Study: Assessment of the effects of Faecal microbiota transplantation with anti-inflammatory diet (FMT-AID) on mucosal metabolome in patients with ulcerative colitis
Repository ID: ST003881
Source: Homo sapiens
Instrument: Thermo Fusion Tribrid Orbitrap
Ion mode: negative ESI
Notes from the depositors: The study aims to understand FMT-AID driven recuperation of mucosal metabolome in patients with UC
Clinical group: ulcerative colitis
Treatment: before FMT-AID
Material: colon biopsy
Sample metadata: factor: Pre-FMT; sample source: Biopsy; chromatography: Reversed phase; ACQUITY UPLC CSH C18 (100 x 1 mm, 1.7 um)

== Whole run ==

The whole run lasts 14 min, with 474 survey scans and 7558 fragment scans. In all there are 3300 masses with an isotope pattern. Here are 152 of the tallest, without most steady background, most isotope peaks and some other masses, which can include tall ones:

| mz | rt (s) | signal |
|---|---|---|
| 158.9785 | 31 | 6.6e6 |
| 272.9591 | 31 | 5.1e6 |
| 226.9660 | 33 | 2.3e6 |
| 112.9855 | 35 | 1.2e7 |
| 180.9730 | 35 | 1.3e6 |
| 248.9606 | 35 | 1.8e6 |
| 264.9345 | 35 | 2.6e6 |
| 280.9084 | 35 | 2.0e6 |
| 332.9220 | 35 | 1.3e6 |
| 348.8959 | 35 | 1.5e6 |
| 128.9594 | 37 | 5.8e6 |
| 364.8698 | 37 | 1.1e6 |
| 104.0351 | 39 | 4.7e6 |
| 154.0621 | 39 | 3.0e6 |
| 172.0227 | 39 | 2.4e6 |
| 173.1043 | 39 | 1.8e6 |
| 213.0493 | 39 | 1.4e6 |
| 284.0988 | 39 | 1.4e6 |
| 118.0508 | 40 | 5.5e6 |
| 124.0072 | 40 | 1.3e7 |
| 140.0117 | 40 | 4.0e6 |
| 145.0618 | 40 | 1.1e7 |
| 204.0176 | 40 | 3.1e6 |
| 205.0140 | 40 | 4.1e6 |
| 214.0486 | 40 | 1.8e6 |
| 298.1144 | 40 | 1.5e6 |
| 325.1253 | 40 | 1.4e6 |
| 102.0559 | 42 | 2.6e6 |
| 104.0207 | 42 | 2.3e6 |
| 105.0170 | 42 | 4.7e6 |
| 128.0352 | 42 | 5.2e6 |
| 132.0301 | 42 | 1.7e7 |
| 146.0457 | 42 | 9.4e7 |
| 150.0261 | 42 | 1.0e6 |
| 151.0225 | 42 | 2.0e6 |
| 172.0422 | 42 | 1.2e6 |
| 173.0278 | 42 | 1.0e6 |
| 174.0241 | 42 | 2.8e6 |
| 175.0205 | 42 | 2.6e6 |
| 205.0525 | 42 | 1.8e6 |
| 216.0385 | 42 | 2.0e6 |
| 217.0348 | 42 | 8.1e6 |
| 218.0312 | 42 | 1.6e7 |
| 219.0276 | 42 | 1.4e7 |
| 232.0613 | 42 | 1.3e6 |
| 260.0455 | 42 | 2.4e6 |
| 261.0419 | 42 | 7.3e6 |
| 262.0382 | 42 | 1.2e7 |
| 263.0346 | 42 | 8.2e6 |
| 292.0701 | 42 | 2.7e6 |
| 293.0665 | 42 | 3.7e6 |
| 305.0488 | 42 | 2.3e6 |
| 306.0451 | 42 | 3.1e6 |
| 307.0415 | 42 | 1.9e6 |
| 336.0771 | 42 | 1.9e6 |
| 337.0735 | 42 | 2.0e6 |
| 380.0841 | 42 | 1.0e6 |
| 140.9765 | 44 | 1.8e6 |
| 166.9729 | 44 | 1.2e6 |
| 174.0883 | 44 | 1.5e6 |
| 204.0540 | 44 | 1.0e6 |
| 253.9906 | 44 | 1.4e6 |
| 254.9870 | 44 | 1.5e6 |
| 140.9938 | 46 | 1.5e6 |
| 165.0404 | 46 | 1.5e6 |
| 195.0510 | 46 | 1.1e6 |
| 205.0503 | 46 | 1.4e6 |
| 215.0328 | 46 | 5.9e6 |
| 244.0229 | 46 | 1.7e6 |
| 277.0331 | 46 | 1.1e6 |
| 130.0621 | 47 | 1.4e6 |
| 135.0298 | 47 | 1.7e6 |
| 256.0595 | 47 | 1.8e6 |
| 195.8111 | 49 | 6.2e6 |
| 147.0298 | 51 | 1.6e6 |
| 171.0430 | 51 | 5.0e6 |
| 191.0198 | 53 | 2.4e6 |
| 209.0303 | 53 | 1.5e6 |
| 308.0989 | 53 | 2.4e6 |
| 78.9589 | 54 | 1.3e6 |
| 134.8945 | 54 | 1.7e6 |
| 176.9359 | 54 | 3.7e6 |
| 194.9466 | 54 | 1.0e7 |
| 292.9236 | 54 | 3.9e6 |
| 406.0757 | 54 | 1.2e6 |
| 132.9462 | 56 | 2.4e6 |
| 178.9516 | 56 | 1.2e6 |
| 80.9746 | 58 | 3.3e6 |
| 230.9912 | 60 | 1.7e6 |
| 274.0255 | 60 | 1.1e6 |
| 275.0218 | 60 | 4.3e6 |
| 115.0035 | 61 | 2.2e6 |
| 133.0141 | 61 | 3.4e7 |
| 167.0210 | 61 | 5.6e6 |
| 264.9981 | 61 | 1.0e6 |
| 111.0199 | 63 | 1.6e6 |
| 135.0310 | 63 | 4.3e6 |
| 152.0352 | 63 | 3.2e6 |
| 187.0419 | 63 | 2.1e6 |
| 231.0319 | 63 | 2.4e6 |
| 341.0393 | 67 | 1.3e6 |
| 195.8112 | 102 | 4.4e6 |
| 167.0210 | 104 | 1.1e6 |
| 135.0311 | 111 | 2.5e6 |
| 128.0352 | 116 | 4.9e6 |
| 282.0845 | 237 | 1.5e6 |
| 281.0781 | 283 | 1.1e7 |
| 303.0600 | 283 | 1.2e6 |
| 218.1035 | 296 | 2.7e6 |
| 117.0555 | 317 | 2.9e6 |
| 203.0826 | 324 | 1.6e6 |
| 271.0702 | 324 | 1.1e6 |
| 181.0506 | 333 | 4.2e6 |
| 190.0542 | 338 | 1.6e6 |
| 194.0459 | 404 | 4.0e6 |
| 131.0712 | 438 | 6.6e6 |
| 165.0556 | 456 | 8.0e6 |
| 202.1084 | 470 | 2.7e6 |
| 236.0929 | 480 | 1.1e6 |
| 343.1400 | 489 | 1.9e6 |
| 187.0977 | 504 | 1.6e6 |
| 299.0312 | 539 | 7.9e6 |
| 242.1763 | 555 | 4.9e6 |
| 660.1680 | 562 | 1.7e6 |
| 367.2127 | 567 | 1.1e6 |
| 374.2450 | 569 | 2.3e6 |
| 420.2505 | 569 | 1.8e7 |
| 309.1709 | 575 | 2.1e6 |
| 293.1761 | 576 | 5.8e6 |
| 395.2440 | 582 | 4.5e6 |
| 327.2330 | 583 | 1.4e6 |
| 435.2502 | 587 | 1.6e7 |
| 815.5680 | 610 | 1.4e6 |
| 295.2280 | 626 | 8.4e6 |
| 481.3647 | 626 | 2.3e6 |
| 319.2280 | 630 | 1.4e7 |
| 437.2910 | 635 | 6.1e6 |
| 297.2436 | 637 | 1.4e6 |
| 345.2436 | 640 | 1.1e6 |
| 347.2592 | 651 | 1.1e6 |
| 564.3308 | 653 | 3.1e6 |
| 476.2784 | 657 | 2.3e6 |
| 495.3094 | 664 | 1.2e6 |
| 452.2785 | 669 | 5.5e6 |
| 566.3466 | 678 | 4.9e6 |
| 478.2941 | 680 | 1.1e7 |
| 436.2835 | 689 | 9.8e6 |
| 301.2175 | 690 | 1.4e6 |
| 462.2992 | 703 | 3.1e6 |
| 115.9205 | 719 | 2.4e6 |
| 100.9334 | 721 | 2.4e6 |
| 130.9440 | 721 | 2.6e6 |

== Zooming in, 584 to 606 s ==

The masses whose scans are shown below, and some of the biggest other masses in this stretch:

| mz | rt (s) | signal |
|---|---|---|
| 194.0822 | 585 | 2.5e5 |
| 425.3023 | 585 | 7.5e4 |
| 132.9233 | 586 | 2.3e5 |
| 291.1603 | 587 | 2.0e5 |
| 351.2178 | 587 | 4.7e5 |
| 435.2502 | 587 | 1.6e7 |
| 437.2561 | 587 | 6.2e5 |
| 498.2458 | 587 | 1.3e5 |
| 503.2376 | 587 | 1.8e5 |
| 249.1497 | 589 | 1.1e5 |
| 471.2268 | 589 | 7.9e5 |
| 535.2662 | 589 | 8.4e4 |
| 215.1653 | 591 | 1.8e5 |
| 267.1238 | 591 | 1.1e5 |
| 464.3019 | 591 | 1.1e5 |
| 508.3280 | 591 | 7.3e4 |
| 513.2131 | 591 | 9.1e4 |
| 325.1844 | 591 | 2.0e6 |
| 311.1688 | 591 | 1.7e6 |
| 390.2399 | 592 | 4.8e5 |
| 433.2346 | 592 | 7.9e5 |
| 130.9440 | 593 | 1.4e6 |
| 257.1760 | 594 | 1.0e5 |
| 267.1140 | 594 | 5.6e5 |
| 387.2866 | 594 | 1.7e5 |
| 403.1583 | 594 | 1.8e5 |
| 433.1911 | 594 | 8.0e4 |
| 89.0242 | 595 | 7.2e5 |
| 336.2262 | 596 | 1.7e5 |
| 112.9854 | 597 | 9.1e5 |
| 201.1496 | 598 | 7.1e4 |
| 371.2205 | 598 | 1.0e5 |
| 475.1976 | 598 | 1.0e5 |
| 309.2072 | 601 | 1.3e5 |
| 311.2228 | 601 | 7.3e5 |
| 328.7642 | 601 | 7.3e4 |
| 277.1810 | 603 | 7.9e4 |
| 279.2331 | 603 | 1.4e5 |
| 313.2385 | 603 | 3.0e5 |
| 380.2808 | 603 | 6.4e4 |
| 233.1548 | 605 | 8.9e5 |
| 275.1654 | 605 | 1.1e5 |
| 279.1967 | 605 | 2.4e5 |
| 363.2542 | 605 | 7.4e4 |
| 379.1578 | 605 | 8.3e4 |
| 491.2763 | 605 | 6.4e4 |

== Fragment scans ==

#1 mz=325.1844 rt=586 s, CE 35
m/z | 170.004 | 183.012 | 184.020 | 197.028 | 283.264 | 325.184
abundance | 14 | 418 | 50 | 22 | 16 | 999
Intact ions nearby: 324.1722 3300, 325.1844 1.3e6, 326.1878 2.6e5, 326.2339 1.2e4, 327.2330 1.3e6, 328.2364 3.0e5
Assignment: Composition C18H29O3S-; not identified further. Estimated probability 1.00. Likely class: Benzene and substituted derivatives.
Fragment ions:
- 325.184 C18H29O3S- (precursor)
- 197.028 C9H9O3S-
- 184.020 C8H8O3S-•
- 183.012 C8H7O3S-

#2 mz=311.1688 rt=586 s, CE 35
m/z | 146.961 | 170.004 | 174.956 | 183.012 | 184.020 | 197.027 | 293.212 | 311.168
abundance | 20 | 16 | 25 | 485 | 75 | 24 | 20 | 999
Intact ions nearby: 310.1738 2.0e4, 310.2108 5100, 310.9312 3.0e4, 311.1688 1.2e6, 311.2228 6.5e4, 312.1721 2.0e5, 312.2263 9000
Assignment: Composition C17H27O3S-; not identified further. Estimated probability 1.00. Likely class: Benzene and substituted derivatives.
Fragment ions:
- 311.168 C17H27O3S- (precursor)
- 197.027 C9H9O3S-
- 184.020 C8H8O3S-•
- 183.012 C8H7O3S-

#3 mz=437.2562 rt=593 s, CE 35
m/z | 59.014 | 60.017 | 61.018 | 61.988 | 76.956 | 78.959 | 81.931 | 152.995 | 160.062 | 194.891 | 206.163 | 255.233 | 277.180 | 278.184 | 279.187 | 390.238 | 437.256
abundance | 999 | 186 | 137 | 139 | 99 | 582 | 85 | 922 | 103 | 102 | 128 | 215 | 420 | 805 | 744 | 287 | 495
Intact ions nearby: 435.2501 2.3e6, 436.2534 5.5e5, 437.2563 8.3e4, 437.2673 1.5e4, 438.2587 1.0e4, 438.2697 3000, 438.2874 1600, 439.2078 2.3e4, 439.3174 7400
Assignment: No formula scored well. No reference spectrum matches.

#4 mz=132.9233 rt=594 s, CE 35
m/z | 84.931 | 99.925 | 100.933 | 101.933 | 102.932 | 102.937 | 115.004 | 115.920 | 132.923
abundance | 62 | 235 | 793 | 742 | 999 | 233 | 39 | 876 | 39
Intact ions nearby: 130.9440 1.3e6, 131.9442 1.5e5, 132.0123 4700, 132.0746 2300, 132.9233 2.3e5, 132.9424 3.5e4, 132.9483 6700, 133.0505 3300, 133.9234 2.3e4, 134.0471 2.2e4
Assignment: Likely inorganic or metal-containing ion. Estimated probability 0.80.

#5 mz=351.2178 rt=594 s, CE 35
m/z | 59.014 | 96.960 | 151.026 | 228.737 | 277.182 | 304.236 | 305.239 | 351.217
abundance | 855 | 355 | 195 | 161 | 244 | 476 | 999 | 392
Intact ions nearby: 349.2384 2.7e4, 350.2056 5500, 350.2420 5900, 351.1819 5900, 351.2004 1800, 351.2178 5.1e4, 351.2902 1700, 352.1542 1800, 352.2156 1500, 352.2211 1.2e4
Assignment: Composition C20H31O5-; not identified further. A better scan would help confirm this. Some main peaks are unassigned, so the spectrum may be mixed.

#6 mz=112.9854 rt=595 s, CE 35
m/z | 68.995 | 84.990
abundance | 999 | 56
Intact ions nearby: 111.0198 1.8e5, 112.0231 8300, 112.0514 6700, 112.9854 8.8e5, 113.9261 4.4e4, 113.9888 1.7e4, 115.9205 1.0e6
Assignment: [M-H]- of C2HF3O2; best candidate, uncertain: Trifluoroacetic acid, O=C(O)C(F)(F)F. Estimated probability 0.51.
Chance of each structure for C2HF3O2 [M-H]-:
- Trifluoroacetic acid, O=C(O)C(F)(F)F (0.51)
- none of these (0.49)
Fragment ions:
- 84.990 CF3O-
- 68.995 CF3-

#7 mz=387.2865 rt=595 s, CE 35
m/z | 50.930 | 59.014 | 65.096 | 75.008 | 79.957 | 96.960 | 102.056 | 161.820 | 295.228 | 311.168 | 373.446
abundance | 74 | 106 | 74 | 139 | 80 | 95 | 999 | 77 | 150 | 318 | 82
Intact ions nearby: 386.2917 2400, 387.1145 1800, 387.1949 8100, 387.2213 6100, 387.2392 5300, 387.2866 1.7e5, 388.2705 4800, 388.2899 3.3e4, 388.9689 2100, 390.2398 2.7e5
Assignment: Tentative composition C20H39N2O5-. A better scan would help confirm this. Estimated probability 0.73.
Chance of each structure for C19H38N2O3 [M+HCOO]-:
- Lauramidopropyl betaine, CCCCCCCCCCCC(=O)NCCC[N+](C)(C)CC(=O)[O-] (0.22)
- none of these (0.78)
Fragment ions:
- 295.228 C18H31O3-
- 102.056 C4H8NO2-
- 75.008 C2H3O3-
- 59.014 C2H3O2-

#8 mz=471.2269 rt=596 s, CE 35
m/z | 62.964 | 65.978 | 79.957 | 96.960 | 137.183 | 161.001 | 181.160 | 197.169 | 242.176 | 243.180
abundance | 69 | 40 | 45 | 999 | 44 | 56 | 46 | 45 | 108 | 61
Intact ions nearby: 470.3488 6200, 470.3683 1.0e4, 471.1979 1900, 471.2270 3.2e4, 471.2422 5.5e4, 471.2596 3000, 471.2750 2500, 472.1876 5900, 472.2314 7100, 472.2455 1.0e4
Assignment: Composition C23H36ClN2O6-; not identified further. A better scan would help confirm this. The spectrum may be mixed.

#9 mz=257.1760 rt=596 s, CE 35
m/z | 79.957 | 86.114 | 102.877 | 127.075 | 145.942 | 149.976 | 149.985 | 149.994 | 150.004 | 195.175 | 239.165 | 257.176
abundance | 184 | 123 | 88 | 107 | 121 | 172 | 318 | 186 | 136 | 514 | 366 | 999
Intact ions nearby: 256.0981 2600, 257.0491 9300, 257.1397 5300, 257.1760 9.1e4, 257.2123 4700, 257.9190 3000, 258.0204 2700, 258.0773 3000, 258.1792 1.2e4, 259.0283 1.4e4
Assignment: Tentatively Tetradecanedioic acid, O=C(O)CCCCCCCCCCCCC(=O)O or a related isomer (C14H26O4, [M-H]-).

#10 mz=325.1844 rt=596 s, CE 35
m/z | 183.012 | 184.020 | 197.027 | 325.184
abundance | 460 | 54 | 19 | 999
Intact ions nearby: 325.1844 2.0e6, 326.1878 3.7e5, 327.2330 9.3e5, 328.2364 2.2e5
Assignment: Tentatively 4-dodecan-6-ylbenzenesulfonic acid, CCCCCCC(CCCCC)c1ccc(S(=O)(=O)O)cc1 or a related isomer (C18H30O3S, [M-H]-). Estimated probability 0.52.
Fragment ions:
- 325.184 C18H29O3S- (precursor)
- 197.027 C9H9O3S-
- 184.020 C8H8O3S-•
- 183.012 C8H7O3S-

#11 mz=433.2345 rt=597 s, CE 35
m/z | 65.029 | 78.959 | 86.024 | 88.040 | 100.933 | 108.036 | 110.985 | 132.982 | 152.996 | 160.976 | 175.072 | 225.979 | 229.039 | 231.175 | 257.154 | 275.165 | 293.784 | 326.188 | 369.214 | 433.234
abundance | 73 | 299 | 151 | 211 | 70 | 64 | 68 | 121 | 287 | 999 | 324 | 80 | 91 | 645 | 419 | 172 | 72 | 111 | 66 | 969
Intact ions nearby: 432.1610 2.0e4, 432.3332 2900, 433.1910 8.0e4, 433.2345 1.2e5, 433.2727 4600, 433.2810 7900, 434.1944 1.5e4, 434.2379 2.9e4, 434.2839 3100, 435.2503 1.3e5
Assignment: Tentative composition C23H33N2O6-. A better scan would help confirm this. Estimated probability 0.83.
Fragment ions:
- 433.234 C23H33N2O6- (precursor)
- 326.188 C21H26O3-•
- 275.165 C17H23O3-
- 257.154 C17H21O2-
- 231.175 C16H23O-
- 175.072 C6H11N2O4-
- 88.040 C3H6NO2-
- 86.024 C3H4NO2-

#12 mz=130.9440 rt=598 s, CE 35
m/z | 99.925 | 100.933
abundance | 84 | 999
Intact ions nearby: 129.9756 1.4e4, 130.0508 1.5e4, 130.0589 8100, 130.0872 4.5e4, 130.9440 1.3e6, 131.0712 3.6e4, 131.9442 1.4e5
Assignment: Likely inorganic or metal-containing ion. Estimated probability 0.80.

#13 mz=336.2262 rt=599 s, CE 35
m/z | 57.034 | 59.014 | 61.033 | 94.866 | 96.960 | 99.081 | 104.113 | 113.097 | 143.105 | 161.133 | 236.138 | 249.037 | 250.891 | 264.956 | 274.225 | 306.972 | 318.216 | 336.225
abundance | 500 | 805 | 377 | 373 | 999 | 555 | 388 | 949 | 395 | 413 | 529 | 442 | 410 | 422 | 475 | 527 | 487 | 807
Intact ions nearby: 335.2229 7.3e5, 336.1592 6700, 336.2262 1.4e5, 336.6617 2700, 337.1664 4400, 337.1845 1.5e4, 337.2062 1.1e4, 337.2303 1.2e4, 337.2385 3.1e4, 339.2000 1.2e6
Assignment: Composition C20H31O4-; not identified further. What was isolated is the M+1 isotope of that ion.

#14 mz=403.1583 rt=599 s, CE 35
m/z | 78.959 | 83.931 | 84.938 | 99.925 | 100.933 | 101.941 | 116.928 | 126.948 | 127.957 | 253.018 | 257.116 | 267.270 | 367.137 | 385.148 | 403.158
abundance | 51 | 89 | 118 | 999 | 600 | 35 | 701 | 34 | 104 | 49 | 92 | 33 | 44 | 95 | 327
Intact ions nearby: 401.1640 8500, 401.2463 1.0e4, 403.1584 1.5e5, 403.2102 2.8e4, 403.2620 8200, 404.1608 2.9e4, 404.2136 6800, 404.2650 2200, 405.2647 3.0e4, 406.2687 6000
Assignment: Probably not a sample metabolite as such: iron adduct ion, FeC18H34NO3Cl-. Estimated probability 0.53.

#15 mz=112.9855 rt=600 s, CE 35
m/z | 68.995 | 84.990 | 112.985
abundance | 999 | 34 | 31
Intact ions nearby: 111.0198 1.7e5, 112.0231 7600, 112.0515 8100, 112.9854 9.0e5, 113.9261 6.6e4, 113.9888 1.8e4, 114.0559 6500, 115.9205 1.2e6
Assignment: Likely Trifluoroacetic acid, O=C(O)C(F)(F)F (C2HF3O2, [M-H]-). Estimated probability 0.81.
Chance of each structure for C2HF3O2 [M-H]-:
- Trifluoroacetic acid, O=C(O)C(F)(F)F (0.81)
- none of these (0.19)
Fragment ions:
- 112.985 C2F3O2- (precursor)
- 68.995 CF3-

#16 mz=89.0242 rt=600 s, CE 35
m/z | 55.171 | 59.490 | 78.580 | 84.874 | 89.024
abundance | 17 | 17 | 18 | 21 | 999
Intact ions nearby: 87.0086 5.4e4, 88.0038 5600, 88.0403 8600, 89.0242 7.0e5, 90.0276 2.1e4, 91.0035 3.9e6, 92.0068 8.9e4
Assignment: Composition C3H5O3-; not identified further. A better scan would help confirm this.

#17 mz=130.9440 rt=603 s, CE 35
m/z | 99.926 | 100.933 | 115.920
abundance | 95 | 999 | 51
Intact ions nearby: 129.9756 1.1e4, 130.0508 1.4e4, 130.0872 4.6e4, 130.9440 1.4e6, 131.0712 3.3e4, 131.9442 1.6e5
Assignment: Likely inorganic or metal-containing ion. Estimated probability 0.80.

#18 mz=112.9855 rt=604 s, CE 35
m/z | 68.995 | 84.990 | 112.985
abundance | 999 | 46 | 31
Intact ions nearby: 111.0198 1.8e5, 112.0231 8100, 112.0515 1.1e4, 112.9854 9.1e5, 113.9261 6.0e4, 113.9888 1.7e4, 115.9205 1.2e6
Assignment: Likely Trifluoroacetic acid, O=C(O)C(F)(F)F (C2HF3O2, [M-H]-). Estimated probability 0.81.
Chance of each structure for C2HF3O2 [M-H]-:
- Trifluoroacetic acid, O=C(O)C(F)(F)F (0.81)
- none of these (0.19)
Fragment ions:
- 112.985 C2F3O2- (precursor)
- 84.990 CF3O-
- 68.995 CF3-

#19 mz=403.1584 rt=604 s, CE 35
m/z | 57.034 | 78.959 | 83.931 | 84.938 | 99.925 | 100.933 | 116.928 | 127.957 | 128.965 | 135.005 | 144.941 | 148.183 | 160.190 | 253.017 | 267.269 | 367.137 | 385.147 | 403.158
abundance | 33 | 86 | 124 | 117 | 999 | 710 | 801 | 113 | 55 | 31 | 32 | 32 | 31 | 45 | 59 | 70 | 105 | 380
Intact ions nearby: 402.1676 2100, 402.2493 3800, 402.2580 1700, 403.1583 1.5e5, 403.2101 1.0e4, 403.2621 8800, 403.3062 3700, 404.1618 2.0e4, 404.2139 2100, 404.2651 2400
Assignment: Probably not a sample metabolite as such: iron adduct ion, FeC18H34NO3Cl-. Estimated probability 0.53.

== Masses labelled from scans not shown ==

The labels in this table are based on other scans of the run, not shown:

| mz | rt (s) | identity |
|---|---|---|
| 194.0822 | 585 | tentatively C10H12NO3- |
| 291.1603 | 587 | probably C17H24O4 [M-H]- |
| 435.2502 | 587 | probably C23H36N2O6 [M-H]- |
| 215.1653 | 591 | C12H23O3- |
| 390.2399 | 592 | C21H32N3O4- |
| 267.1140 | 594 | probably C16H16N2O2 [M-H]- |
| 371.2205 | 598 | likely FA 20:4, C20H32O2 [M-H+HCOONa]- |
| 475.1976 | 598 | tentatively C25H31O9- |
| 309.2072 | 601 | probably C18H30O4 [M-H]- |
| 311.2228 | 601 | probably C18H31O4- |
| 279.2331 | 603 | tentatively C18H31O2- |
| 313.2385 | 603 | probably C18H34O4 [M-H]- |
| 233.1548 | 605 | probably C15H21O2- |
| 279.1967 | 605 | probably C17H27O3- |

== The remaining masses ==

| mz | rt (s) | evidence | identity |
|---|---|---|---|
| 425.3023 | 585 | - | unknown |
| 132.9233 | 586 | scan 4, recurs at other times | probably an inorganic or metal-containing ion (perhaps background, or a peak's tail) |
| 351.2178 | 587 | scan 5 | probably C20H31O5- (the spectrum may be mixed) |
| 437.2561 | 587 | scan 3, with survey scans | probably an isotope peak of 435.2502 |
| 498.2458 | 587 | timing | probably [M+NO3]- of the molecule that gives 435.2502 (C23H36N2O6) |
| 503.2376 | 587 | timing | probably [M-H+HCOONa]- of the molecule that gives 435.2502 (C23H36N2O6) |
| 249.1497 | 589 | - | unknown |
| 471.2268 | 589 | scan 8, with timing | probably [M+Cl]- of the molecule that gives 435.2502 (C23H36N2O6) |
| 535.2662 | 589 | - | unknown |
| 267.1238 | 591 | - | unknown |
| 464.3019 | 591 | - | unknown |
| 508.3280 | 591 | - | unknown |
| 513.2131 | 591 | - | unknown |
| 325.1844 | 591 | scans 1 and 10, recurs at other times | tentatively 4-dodecan-6-ylbenzenesulfonic acid or an isomer, C18H30O3S [M-H]-, usually a lab contaminant (perhaps background, or a peak's tail) |
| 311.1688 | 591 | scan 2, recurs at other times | C17H27O3S- (perhaps background, or a peak's tail) |
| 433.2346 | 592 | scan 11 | tentatively C23H33N2O6- |
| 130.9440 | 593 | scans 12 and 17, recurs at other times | probably an inorganic or metal-containing ion (perhaps background, or a peak's tail) |
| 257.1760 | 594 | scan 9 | tentatively Tetradecanedioic acid or an isomer, C14H26O4 [M-H]- |
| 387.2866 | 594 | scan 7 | tentatively C20H39N2O5- |
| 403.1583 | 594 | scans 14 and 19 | probably an iron adduct ion |
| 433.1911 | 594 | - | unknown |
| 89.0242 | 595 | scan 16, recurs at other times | probably C3H5O3- (perhaps background, or a peak's tail) |
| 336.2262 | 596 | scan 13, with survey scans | probably an isotope peak of 335.2229 |
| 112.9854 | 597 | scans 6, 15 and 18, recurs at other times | likely Trifluoroacetic acid, C2HF3O2 [M-H]-, usually a lab contaminant (perhaps background, or a peak's tail) |
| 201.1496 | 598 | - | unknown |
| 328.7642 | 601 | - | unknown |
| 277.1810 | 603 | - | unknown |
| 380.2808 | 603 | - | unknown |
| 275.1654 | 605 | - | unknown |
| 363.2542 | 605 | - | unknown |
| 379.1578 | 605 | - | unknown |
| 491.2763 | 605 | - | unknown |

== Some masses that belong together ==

- At 587 s, 4 masses probably come from one molecule, C23H36N2O6: 435.2502 [M-H]-, 471.2268 [M+Cl]-, 498.2458 [M+NO3]- and 503.2376 [M-H+HCOONa]-.